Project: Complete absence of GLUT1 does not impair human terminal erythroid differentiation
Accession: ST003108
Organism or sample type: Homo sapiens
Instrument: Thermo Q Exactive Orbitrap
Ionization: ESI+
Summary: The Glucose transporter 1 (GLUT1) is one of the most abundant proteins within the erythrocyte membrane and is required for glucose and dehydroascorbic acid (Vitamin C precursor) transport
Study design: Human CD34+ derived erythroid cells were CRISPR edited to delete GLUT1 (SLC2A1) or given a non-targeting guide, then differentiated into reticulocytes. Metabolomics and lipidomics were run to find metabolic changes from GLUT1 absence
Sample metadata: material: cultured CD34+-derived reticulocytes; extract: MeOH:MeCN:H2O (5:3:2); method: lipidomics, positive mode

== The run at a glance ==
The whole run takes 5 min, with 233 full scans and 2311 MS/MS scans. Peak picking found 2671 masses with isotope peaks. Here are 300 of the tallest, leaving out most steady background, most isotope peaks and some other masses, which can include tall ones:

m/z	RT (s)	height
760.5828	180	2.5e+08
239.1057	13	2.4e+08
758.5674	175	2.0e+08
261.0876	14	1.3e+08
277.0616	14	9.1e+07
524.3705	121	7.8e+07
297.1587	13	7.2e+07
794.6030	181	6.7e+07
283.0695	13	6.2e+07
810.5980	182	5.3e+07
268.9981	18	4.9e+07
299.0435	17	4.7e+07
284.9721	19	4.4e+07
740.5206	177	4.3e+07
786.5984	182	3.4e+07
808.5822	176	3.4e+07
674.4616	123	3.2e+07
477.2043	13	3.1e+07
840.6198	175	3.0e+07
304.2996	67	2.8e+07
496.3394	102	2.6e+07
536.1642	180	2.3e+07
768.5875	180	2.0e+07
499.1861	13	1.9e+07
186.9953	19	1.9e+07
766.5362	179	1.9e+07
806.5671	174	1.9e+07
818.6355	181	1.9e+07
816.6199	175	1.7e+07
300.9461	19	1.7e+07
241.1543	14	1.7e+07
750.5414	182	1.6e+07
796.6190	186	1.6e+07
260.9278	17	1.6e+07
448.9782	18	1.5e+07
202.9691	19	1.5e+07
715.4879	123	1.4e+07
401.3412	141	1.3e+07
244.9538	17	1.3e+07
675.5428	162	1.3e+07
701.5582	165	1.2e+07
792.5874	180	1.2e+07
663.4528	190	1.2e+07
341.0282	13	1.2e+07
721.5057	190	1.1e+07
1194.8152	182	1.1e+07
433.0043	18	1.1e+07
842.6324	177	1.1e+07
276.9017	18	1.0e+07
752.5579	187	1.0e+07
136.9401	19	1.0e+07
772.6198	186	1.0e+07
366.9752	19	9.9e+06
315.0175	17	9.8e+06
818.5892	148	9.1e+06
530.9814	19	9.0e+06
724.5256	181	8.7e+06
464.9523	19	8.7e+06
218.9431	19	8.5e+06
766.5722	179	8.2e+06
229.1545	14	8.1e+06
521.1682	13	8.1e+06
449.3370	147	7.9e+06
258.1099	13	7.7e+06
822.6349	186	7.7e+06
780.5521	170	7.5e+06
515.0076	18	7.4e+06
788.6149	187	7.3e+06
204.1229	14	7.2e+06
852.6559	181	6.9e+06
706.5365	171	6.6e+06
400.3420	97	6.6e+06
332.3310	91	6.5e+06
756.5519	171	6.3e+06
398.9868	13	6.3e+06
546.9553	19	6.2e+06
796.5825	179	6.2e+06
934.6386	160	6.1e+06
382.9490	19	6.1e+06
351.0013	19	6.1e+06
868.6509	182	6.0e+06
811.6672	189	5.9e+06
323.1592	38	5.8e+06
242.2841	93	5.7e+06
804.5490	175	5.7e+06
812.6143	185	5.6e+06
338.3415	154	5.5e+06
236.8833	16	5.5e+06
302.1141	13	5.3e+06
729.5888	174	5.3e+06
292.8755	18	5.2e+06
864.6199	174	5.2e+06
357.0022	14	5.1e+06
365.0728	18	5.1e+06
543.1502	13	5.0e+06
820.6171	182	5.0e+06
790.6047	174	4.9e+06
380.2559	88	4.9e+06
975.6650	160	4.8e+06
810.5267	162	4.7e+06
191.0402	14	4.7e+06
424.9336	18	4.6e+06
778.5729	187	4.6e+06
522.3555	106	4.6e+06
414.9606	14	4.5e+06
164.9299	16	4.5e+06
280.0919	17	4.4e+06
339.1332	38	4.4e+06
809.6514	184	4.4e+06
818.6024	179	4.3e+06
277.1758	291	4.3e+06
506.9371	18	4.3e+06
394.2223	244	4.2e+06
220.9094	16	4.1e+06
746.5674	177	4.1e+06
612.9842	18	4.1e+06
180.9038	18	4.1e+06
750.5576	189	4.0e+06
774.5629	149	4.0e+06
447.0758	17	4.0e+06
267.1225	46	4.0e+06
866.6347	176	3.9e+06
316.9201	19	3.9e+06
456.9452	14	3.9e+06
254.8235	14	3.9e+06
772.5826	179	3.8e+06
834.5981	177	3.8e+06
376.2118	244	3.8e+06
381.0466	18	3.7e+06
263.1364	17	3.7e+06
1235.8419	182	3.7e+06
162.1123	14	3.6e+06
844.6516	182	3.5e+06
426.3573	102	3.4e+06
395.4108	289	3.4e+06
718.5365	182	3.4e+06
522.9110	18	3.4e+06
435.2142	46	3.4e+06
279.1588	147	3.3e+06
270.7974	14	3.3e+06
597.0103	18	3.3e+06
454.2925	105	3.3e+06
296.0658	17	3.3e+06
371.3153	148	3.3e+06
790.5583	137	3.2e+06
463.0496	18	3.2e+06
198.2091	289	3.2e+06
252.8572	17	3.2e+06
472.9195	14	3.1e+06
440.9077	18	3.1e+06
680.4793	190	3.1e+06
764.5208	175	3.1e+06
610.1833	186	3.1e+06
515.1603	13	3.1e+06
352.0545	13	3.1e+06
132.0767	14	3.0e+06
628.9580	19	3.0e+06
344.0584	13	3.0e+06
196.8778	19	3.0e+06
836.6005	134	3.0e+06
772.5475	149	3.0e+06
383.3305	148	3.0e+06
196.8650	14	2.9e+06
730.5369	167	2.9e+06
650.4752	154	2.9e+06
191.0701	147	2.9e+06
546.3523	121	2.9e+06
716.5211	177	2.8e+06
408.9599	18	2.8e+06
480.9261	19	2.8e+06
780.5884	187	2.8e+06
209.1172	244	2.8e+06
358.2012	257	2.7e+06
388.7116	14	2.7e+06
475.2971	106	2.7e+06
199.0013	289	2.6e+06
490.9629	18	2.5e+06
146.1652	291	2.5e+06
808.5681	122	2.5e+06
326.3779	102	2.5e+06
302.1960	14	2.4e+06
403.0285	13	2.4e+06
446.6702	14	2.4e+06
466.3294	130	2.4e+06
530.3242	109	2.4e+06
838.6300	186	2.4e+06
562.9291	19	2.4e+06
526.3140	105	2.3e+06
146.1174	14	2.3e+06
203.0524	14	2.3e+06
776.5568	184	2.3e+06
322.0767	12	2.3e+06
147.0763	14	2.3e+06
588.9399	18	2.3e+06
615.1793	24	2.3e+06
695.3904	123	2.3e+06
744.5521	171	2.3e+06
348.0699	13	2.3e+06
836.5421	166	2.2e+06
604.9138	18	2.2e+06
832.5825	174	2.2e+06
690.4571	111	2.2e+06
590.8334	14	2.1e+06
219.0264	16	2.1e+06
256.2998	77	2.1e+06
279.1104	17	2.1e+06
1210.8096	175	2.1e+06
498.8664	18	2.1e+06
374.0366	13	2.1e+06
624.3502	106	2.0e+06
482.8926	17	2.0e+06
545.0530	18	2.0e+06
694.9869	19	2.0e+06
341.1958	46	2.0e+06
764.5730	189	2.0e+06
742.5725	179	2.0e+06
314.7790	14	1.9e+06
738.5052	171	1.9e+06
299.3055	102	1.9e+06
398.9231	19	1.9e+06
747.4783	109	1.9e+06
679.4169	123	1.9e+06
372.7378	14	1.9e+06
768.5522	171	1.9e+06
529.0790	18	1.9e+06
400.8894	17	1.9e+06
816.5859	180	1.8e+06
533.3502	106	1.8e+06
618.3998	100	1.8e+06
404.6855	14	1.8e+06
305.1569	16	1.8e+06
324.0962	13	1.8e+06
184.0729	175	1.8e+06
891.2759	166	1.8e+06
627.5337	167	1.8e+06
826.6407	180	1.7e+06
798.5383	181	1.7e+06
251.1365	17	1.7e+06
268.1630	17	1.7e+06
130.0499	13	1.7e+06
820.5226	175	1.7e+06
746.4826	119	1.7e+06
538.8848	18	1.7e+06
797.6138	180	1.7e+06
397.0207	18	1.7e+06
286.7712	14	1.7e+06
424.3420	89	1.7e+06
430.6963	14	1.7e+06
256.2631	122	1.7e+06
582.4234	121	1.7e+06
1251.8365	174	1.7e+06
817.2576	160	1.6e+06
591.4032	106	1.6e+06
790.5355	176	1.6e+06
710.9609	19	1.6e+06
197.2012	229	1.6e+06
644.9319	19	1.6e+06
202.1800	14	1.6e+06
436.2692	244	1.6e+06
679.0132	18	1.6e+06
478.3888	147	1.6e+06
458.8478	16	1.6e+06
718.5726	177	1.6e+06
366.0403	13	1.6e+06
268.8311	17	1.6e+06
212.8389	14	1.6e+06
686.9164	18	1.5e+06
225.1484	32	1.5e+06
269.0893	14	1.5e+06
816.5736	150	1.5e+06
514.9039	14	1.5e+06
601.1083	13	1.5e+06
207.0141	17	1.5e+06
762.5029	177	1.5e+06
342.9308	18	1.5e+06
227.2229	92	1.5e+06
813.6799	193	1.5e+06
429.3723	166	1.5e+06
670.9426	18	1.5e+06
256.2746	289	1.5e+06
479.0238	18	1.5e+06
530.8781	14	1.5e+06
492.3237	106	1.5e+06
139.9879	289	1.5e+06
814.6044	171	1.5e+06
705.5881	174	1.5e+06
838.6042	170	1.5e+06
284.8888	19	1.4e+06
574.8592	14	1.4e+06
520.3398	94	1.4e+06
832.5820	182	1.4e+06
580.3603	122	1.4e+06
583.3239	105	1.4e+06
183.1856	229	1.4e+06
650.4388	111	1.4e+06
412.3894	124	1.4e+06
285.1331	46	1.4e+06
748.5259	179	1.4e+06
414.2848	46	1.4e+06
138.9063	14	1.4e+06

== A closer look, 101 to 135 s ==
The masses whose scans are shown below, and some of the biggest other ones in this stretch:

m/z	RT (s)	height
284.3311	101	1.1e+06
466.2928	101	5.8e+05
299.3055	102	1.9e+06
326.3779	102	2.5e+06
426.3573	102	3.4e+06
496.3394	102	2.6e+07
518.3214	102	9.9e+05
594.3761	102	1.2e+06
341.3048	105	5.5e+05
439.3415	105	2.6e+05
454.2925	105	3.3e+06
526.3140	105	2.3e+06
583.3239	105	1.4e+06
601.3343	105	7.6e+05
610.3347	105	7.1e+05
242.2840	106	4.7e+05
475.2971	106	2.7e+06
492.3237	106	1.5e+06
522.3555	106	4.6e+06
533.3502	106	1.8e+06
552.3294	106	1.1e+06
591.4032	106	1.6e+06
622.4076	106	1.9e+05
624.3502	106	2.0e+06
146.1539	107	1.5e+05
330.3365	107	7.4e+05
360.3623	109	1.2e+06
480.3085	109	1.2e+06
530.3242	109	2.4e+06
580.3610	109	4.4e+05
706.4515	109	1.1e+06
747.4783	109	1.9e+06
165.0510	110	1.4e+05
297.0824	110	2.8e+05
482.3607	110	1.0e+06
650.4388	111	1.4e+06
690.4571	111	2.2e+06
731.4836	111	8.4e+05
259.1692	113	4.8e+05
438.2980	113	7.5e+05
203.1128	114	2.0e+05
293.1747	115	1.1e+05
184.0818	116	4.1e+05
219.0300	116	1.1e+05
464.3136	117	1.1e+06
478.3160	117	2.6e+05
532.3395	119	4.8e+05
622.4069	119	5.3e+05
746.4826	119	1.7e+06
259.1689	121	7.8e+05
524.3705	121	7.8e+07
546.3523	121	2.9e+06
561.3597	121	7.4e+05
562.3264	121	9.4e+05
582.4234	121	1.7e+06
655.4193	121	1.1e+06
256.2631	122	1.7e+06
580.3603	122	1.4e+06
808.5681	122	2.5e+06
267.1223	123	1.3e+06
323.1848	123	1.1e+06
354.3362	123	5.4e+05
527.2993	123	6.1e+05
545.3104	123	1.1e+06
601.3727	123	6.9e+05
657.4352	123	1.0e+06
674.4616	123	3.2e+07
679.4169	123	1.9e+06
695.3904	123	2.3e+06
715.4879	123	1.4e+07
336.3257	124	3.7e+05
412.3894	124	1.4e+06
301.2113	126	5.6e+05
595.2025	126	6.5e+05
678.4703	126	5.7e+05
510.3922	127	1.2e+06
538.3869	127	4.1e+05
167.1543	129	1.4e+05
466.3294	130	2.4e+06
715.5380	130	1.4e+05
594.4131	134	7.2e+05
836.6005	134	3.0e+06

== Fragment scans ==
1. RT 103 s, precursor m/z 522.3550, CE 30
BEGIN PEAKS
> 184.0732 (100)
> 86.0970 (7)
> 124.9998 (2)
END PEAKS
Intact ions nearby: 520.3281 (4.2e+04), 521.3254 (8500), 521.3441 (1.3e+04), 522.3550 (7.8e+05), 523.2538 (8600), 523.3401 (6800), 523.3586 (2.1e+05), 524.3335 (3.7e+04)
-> The ion is C26H53NO7P+. Class: Glycerophospholipids.
Fragment ions: 86.0970 = C5H12N+; 184.0732 = C5H15NO4P+

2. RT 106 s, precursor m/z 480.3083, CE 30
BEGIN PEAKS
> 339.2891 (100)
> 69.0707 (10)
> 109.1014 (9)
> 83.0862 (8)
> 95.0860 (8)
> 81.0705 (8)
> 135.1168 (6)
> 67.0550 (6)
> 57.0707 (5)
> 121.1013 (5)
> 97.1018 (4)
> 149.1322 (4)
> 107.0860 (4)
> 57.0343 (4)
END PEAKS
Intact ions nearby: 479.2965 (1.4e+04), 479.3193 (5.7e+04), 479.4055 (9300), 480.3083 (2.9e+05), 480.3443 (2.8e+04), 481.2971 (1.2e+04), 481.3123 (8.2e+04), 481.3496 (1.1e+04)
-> lysophosphatidylethanolamine; LPE 18:1; C23H46NO7P; [M+H]+. The chain is known only by its carbons and double bonds.
Fragment ions: 57.0707 = C4H9+; 67.0550 = C5H7+; 69.0707 = C5H9+; 81.0705 = C6H9+; 83.0862 = C6H11+; 95.0860 = C7H11+; 97.1018 = C7H13+; 107.0860 = C8H11+; 109.1014 = C8H13+; 121.1013 = C9H13+; 135.1168 = C10H15+; 149.1322 = C11H17+

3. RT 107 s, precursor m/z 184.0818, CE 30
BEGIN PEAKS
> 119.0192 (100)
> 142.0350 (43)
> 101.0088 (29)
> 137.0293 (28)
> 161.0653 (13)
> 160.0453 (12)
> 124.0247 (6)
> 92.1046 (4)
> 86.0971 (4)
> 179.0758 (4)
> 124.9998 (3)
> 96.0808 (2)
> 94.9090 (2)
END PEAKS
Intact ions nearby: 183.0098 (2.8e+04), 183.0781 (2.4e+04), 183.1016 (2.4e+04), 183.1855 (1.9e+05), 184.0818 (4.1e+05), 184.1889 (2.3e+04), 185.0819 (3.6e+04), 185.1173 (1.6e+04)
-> Probably not a sample metabolite as such: magnesium adduct ion, MgC7H14NO3+.

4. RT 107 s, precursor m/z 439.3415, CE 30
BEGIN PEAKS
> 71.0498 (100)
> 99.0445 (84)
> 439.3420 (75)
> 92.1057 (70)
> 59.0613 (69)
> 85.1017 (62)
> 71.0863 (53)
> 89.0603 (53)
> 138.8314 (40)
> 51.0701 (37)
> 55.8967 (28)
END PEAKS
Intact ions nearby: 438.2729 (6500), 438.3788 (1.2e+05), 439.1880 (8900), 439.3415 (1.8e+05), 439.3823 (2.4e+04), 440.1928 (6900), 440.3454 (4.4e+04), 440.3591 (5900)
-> Ion formula probably C26H47O5+.
Fragment ions: 71.0498 = C4H7O+; 71.0863 = C5H11+; 85.1017 = C6H13+; 99.0445 = C5H7O2+; 439.3420 = C26H47O5+ precursor

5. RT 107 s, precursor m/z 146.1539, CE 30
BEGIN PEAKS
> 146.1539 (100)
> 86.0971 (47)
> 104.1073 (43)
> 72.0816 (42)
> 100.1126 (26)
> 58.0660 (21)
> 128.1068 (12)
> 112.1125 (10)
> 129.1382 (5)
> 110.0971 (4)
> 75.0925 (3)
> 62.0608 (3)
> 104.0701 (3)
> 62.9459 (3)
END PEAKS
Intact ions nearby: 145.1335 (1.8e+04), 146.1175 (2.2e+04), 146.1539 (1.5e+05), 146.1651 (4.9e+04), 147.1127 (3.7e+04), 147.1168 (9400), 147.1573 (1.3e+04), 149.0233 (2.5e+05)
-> C8H20NO+; most likely C8H19NO as [M+H]+. No structure assigned.
Candidates for C8H19NO [M+H]+, with the chance of each: N-ethyl-N-propylpropan-1-amine oxide, CCC[N+]([O-])(CC)CCC 0.31; CCCC[N+](C)([O-])CCC (in silico) 0.06; none of these 0.63
Fragment ions: 58.0660 = C3H8N+ (loss of C5H12O); 62.0608 = C2H8NO+ (loss of C6H12); 72.0816 = C4H10N+ (loss of C4H10O); 86.0971 = C5H12N+ (loss of C3H8O); 100.1126 = C6H14N+ (loss of C2H6O); 104.1073 = C5H14NO+ (loss of C3H6); 112.1125 = C7H14N+; 146.1539 = C8H20NO+ precursor

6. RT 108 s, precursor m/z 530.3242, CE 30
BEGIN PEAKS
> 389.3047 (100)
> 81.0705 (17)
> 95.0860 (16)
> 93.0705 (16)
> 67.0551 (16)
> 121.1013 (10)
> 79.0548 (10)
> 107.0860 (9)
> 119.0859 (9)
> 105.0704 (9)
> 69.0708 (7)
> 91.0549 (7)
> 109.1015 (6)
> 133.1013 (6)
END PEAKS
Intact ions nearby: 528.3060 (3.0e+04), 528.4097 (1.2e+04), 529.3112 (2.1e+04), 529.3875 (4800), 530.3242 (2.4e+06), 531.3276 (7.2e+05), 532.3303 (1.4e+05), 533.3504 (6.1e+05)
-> lysophosphatidylethanolamine; LPE 22:4; C27H48NO7P; [M+H]+. Double-bond position and branching are not determined.
Fragment ions: 67.0551 = C5H7+; 69.0708 = C5H9+; 79.0548 = C6H7+; 81.0705 = C6H9+; 91.0549 = C7H7+; 93.0705 = C7H9+; 95.0860 = C7H11+; 105.0704 = C8H9+; 107.0860 = C8H11+; 109.1015 = C8H13+; 119.0859 = C9H11+; 121.1013 = C9H13+; 133.1013 = C10H13+

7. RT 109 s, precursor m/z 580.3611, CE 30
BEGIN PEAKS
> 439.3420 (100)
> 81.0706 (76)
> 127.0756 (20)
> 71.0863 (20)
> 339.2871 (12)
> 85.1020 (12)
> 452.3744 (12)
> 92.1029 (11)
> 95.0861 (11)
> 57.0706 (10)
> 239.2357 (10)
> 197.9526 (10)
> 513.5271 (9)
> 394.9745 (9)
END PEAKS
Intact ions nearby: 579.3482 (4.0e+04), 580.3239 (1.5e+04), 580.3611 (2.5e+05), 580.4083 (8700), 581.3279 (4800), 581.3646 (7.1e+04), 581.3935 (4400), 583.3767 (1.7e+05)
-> Ion formula probably C28H55NO9P+.
Candidates for C28H54NO9P [M+H]+, with the chance of each: CCCCCCCCCC(=O)OC(COC(=O)CCCCCCCCCCCCNC(C)=O)COP(=O)(O)O 0.43; none of these 0.57
Fragment ions: 57.0706 = C4H9+; 71.0863 = C5H11+; 81.0706 = C6H9+; 85.1020 = C6H13+; 95.0861 = C7H11+; 127.0756 = C7H11O2+; 439.3420 = C26H47O5+ (loss of C2H8NO4P); 452.3744 = C27H50NO4+ (loss of CH5O5P)

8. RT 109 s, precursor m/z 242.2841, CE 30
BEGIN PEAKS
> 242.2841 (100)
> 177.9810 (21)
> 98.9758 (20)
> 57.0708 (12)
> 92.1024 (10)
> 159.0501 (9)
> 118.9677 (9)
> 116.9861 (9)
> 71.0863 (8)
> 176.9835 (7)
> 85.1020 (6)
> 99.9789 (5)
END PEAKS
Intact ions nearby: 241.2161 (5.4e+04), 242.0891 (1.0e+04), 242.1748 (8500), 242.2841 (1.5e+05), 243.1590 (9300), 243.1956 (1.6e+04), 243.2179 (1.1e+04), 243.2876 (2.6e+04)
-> The ion is C16H36N+.

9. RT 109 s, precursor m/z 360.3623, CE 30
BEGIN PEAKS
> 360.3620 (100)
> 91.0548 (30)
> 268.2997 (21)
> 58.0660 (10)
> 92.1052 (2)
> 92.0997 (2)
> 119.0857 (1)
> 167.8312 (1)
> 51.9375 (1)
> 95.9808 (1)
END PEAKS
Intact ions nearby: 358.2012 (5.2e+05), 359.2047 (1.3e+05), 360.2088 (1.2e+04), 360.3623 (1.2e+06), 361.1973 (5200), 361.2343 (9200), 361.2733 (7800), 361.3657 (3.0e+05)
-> Cetalkonium, CCCCCCCCCCCCCCCC[N+](C)(C)Cc1ccccc1 or a close isomer (C25H46N, [M]+). Class: Benzene and substituted derivatives.
Fragment ions: 58.0660 = C3H8N+; 91.0548 = C7H7+; 119.0857 = C9H11+; 360.3620 = C25H46N+ precursor

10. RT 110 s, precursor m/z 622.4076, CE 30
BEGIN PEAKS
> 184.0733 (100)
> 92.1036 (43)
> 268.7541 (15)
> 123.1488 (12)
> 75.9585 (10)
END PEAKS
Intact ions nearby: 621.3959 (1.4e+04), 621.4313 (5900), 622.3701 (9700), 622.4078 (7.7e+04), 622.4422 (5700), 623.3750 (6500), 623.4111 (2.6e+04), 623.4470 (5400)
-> Likely the lipid PC 23:1;O (C31H60NO9P, [M+H]+).
Fragment ions: 184.0733 = C5H15NO4P+

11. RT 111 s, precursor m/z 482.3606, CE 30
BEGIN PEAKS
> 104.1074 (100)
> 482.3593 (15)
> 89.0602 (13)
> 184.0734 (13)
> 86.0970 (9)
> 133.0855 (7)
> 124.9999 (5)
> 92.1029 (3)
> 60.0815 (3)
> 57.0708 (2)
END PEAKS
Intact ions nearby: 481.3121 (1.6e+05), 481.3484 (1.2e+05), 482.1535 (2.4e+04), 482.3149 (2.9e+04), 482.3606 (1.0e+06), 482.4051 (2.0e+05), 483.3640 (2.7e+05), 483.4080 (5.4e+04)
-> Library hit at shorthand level: LPC O-16:0 | C24H52NO6P | [M+H]+. The spectrum gives chain length, not branching or attachment site.
Fragment ions: 57.0708 = C4H9+; 60.0815 = C3H10N+; 86.0970 = C5H12N+; 104.1074 = C5H14NO+; 124.9999 = C2H6O4P+; 184.0734 = C5H15NO4P+; 482.3593 = C24H53NO6P+ precursor

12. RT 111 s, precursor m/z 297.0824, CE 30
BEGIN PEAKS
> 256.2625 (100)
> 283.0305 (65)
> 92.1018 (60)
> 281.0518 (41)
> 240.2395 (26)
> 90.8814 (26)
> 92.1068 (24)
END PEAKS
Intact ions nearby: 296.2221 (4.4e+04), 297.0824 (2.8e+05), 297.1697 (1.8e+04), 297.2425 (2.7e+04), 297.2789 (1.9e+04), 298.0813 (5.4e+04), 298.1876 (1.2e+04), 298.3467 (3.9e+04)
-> Reads as metal adduct ion. A better scan would help confirm this.

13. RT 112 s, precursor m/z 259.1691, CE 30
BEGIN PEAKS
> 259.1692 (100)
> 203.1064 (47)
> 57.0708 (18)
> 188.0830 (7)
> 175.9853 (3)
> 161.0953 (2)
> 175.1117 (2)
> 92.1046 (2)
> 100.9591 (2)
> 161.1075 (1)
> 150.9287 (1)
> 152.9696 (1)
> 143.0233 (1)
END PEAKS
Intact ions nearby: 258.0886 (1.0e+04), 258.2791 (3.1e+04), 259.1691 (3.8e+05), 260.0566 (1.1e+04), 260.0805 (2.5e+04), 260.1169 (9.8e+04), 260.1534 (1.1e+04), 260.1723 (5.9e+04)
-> The ion is C17H23O2+.
Fragment ions: 57.0708 = C4H9+; 175.1117 = C12H15O+ (loss of C5H8O); 188.0830 = C12H12O2+•; 203.1064 = C13H15O2+ (loss of C4H8); 259.1692 = C17H23O2+ precursor

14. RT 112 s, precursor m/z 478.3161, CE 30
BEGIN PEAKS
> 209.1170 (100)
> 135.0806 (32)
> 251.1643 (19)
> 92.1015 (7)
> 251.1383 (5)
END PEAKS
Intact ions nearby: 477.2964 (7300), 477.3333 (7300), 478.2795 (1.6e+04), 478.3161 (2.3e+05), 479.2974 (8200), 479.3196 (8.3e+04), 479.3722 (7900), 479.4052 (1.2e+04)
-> The ion is C27H44NO6+.

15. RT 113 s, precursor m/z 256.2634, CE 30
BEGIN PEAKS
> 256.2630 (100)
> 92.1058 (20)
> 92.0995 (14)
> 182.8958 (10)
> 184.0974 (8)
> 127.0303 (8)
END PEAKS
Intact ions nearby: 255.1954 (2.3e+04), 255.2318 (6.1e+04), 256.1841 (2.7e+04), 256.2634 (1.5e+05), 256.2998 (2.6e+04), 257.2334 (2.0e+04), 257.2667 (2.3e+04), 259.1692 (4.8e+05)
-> Ion formula probably C16H34NO+.

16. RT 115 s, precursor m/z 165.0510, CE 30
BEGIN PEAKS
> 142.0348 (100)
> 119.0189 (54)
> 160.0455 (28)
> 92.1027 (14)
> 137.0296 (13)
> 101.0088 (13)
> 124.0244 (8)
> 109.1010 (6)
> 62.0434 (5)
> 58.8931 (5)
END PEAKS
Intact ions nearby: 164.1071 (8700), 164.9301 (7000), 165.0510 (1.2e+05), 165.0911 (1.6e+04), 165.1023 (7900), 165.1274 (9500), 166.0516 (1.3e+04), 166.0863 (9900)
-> Probably not a sample metabolite as such: magnesium adduct ion, MgC6H9N2O2+.

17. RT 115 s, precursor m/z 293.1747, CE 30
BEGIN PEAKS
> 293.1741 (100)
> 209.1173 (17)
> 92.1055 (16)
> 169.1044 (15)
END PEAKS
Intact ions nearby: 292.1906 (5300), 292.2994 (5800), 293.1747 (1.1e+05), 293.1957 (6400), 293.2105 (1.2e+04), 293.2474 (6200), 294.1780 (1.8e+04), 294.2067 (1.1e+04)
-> Ion formula probably C17H25O4+.

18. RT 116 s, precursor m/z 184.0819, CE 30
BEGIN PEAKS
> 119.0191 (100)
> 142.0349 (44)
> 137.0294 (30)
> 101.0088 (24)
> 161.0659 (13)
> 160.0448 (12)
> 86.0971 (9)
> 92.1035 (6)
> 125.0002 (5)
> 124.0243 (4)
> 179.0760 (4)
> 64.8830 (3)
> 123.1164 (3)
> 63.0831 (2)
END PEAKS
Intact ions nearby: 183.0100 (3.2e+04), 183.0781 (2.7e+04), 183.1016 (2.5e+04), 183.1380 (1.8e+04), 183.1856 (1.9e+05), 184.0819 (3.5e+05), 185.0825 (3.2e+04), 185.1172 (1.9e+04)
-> Probably not a sample metabolite as such: magnesium adduct ion, MgC7H14NO3+.

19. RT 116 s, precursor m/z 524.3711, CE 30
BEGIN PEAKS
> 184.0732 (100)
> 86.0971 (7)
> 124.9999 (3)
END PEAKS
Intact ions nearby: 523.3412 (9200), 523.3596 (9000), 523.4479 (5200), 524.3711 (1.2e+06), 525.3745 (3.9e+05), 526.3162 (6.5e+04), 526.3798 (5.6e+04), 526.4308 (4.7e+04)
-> The ion is C26H55NO7P+.
Fragment ions: 86.0971 = C5H12N+; 184.0732 = C5H15NO4P+

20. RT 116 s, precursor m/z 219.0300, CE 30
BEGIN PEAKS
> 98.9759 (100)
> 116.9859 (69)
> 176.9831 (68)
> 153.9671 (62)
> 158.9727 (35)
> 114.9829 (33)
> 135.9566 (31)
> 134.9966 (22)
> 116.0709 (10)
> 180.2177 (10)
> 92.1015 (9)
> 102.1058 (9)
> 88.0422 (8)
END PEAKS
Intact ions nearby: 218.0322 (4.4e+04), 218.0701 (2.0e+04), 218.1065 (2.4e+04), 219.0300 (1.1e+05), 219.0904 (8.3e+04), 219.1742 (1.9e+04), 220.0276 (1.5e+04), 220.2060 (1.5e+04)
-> Reads as inorganic or metal-containing ion. The spectrum may be mixed.

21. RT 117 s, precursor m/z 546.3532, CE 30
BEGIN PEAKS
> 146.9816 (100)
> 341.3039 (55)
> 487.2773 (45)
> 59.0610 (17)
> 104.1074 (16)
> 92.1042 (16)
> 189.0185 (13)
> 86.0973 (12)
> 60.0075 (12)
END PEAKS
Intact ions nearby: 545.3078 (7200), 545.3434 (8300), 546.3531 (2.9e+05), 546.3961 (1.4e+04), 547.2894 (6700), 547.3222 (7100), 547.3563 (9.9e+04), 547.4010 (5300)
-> Appears at about the same time as scan 19, and the two masses fit one molecule, C26H54NO7P, as [M+H]+ there and [M+Na]+ here. So this ion is probably C26H54NNaO7P+.

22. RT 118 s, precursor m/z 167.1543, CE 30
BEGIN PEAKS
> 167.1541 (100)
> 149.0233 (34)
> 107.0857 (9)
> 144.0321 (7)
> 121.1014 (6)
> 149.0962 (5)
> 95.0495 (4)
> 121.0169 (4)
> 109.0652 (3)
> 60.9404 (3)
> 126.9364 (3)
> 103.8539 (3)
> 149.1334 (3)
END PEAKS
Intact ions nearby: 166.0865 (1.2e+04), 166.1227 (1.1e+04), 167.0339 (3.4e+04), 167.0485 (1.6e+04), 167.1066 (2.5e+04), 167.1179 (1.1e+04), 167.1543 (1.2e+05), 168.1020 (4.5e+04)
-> Ion formula probably C10H19N2+. This spectrum alone may not be enough to confirm it.

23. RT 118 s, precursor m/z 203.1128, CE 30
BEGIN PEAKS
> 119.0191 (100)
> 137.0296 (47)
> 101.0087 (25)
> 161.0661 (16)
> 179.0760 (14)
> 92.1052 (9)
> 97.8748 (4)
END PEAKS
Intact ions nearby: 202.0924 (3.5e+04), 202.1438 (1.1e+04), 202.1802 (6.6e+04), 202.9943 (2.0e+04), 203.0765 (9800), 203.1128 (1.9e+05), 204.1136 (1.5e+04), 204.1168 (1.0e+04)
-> Probably not a sample metabolite as such: magnesium adduct ion, MgC8H19O4+.

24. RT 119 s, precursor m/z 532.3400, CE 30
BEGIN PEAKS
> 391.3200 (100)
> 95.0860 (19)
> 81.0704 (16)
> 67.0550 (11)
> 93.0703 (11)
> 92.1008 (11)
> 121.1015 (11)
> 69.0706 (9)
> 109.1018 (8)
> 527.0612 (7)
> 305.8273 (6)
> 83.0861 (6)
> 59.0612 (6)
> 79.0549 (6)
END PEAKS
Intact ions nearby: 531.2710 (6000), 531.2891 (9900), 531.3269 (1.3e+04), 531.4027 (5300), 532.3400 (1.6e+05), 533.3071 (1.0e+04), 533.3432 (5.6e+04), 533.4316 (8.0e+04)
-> Fragments are those of a lysophosphatidylethanolamine. Mass fits LPE 22:3, C27H50NO7P, as [M+H]+. The chain is known only by its carbons and double bonds.
Fragment ions: 67.0550 = C5H7+; 69.0706 = C5H9+; 79.0549 = C6H7+; 81.0704 = C6H9+; 83.0861 = C6H11+; 93.0703 = C7H9+; 95.0860 = C7H11+; 109.1018 = C8H13+; 121.1015 = C9H13+

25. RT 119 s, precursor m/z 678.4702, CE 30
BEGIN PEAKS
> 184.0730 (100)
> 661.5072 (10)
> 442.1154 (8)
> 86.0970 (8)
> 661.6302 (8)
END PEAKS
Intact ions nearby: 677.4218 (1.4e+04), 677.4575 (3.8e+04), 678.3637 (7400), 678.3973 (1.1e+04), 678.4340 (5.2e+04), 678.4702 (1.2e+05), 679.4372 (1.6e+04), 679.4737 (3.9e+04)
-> Ion formula probably C35H69NO9P+.
Fragment ions: 86.0970 = C5H12N+; 184.0730 = C5H15NO4P+

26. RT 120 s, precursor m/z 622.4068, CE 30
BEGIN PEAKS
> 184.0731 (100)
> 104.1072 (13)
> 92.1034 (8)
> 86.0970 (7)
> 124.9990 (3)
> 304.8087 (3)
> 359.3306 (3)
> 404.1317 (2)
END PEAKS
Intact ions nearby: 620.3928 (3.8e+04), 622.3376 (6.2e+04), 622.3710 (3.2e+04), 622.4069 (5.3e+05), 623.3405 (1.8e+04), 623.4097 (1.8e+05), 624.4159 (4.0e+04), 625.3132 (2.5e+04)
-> C31H61NO9P+; most likely C31H61NO9P as [M]+. No structure assigned. Class: Glycerophospholipids.
Fragment ions: 86.0970 = C5H12N+; 104.1072 = C5H14NO+; 184.0731 = C5H15NO4P+

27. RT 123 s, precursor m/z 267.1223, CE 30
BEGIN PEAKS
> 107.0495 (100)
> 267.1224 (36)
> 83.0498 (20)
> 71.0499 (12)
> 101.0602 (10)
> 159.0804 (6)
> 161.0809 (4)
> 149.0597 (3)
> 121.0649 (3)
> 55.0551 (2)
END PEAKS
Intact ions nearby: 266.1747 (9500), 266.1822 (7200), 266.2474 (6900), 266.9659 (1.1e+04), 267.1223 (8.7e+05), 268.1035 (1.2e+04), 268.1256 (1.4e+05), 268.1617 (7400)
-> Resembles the [M+H-H2O]+ spectrum of Phomopsolid B (CC=C(C)C(=O)OC1C=CC(=O)OC1C=CC(O)C(C)O, m/z 279.1227); the precursor differs by -C. That gives C14H19O5+. The formula is firmer than the structure.
Fragment ions: 55.0551 = C4H7+; 71.0499 = C4H7O+ (loss of C10H12O4); 83.0498 = C5H7O+ (loss of C9H12O4); 101.0602 = C5H9O2+ (loss of C9H10O3); 107.0495 = C7H7O+ (loss of C7H12O4); 121.0649 = C8H9O+ (loss of C6H10O4); 149.0597 = C9H9O2+ (loss of C5H10O3); 267.1224 = C14H19O5+ precursor

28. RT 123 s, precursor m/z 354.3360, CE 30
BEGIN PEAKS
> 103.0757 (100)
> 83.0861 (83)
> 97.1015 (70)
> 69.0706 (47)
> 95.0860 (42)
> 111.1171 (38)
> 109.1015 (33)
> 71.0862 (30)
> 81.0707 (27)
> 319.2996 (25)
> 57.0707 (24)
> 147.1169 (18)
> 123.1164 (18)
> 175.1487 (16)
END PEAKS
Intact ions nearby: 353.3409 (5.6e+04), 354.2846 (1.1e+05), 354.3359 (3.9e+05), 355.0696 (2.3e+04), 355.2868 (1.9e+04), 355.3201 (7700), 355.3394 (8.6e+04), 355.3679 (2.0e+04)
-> The ion is C22H44NO2+.
Fragment ions: 57.0707 = C4H9+; 69.0706 = C5H9+; 71.0862 = C5H11+; 81.0707 = C6H9+; 83.0861 = C6H11+; 95.0860 = C7H11+; 97.1015 = C7H13+; 103.0757 = C5H11O2+; 109.1015 = C8H13+; 111.1171 = C8H15+; 123.1164 = C9H15+; 147.1169 = C11H15+; 175.1487 = C13H19+; 319.2996 = C22H39O+ (loss of H2O + NH3)

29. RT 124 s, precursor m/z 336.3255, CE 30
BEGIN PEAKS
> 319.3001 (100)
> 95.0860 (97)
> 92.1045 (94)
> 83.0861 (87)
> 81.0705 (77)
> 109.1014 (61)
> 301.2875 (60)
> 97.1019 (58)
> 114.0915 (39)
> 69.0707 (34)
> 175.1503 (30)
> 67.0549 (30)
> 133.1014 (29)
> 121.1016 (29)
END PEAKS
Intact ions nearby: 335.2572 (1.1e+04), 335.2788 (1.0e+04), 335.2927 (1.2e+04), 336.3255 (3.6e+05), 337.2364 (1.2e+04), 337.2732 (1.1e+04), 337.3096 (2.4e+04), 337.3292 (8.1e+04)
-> The ion is C22H42NO+.
Fragment ions: 67.0549 = C5H7+; 69.0707 = C5H9+; 81.0705 = C6H9+; 83.0861 = C6H11+; 95.0860 = C7H11+; 97.1019 = C7H13+; 109.1014 = C8H13+; 114.0915 = C6H12NO+; 121.1016 = C9H13+; 133.1014 = C10H13+; 319.3001 = C22H39O+ (loss of NH3)

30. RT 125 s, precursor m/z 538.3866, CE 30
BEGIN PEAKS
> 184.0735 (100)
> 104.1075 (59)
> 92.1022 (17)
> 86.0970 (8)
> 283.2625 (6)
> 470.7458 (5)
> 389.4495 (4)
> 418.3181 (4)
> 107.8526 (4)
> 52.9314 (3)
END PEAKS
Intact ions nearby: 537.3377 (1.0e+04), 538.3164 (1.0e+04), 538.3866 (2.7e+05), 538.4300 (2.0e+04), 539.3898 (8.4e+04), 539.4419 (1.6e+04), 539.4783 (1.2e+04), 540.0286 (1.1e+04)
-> Fragments are those of a lysophosphatidylcholine. Mass fits LPC 19:0, C27H56NO7P, as [M+H]+. The spectrum gives chain length, not branching or attachment site.
Fragment ions: 86.0970 = C5H12N+; 104.1075 = C5H14NO+; 184.0735 = C5H15NO4P+

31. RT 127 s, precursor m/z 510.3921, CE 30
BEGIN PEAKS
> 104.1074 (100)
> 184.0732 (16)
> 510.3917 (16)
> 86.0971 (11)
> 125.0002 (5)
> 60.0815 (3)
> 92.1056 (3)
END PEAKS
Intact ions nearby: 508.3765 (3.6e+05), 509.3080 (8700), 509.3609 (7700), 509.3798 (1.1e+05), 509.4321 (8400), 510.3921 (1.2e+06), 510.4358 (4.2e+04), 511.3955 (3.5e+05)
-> Lipid LPC O-18:0 (C26H56NO6P, [M+H]+), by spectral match. The spectrum gives chain length, not branching or attachment site.
Fragment ions: 60.0815 = C3H10N+; 86.0971 = C5H12N+; 104.1074 = C5H14NO+; 125.0002 = C2H6O4P+; 184.0732 = C5H15NO4P+; 510.3917 = C26H57NO6P+ precursor

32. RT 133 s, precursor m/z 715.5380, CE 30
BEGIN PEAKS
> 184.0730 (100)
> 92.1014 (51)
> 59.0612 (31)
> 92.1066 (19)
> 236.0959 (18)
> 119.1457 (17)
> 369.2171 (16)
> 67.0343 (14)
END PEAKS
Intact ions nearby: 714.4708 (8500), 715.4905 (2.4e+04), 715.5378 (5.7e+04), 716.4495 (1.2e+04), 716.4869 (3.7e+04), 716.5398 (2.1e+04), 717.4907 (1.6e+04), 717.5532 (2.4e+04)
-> A weak lead: SM 34:3;O3, C39H75N2O7P, [M+H]+.
Fragment ions: 59.0612 = C2H7N2+; 184.0730 = C5H15NO4P+; 236.0959 = C15H12N2O+•; 369.2171 = C15H34N2O6P+

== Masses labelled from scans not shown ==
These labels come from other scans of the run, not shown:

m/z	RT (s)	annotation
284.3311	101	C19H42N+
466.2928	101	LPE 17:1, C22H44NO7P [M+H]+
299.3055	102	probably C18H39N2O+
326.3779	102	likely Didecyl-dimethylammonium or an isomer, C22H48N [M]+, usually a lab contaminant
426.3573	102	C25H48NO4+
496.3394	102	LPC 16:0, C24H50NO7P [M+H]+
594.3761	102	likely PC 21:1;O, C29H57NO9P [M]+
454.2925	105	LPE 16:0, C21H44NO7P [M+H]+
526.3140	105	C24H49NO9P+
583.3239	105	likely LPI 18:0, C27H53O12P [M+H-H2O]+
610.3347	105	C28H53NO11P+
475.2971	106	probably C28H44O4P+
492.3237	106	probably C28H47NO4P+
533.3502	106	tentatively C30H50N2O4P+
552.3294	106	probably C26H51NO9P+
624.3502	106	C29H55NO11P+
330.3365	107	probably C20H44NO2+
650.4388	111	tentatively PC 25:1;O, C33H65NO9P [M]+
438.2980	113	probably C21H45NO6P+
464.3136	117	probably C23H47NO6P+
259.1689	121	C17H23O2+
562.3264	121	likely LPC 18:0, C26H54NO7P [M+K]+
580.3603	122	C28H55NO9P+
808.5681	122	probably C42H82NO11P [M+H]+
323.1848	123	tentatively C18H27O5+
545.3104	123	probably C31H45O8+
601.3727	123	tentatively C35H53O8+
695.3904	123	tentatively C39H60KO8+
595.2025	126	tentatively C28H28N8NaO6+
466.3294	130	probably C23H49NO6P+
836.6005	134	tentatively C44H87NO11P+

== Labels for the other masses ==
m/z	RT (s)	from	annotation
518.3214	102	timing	probably [M+Na]+ of the molecule that gives 496.3394 (LPC 16:0)
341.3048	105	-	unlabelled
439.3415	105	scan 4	tentatively C26H47O5+
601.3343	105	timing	probably [M+H]+ of the molecule that gives 583.3239 (likely LPI 18:0)
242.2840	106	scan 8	probably C16H36N+
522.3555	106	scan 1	C26H53NO7P+
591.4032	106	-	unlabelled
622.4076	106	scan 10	likely PC 23:1;O, C31H60NO9P [M+H]+
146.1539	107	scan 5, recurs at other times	probably C8H19NO [M+H]+ (perhaps background, or a peak's tail)
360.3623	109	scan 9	Cetalkonium or an isomer, C25H46N [M]+, usually a lab contaminant
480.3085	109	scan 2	LPE 18:1, C23H46NO7P [M+H]+
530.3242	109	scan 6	LPE 22:4, C27H48NO7P [M+H]+
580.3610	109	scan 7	tentatively C28H55NO9P+
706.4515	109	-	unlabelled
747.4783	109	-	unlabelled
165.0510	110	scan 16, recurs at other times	probably a magnesium adduct ion (perhaps background, or a peak's tail)
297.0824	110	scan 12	probably a metal adduct ion
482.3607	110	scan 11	putatively LPC O-16:0, C24H52NO6P [M+H]+
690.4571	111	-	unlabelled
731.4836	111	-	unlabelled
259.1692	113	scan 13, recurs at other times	C17H23O2+ (perhaps background, or a peak's tail)
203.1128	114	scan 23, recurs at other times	probably a magnesium adduct ion (perhaps background, or a peak's tail)
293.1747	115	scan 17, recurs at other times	tentatively C17H25O4+ (perhaps background, or a peak's tail)
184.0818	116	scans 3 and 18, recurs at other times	probably a magnesium adduct ion (perhaps background, or a peak's tail)
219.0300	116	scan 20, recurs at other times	probably an inorganic or metal-containing ion (perhaps background, or a peak's tail)
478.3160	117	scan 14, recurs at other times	probably C27H44NO6+ (perhaps background, or a peak's tail)
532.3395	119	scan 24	LPE 22:3, C27H50NO7P [M+H]+
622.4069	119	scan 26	probably C31H61NO9P [M]+
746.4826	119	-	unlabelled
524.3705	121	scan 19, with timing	probably [M+H]+ of the molecule that gives 562.3264 (likely LPC 18:0)
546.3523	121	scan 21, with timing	probably [M+Na]+ of the molecule that gives 562.3264 (likely LPC 18:0)
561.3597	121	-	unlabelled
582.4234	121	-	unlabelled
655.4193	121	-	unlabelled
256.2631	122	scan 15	tentatively C16H34NO+
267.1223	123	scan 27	C14H19O5+
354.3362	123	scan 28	C22H44NO2+
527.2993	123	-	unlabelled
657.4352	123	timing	probably [M+H]+ of the molecule that gives 695.3904 (tentatively C39H60O8)
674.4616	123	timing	probably [M+NH4]+ of the molecule that gives 695.3904 (tentatively C39H60O8)
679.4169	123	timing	probably [M+Na]+ of the molecule that gives 695.3904 (tentatively C39H60O8)
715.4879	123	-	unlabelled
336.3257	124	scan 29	C22H42NO+
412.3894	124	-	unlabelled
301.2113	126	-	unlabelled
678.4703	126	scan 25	tentatively C35H69NO9P+
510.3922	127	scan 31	putatively LPC O-18:0, C26H56NO6P [M+H]+
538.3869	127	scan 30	LPC 19:0, C27H56NO7P [M+H]+
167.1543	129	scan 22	tentatively C10H19N2+
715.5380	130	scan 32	tentatively SM 34:3;O3, C39H75N2O7P [M+H]+
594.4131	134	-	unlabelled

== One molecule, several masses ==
- At 102 s, 2 masses probably come from one molecule, LPC 16:0 (C24H50NO7P): 496.3394 [M+H]+ and 518.3214 [M+Na]+.
- At 105 s, 2 masses probably come from one molecule, likely LPI 18:0 (C27H53O12P): 583.3239 [M+H-H2O]+ and 601.3343 [M+H]+.
- At 121 s, 3 masses probably come from one molecule, likely LPC 18:0 (C26H54NO7P): 562.3264 [M+K]+, 524.3705 [M+H]+ and 546.3523 [M+Na]+.
- At 123 s, 4 masses probably come from one molecule, C39H60O8: 695.3904 [M+K]+, 657.4352 [M+H]+, 679.4169 [M+Na]+ and 674.4616 [M+NH4]+.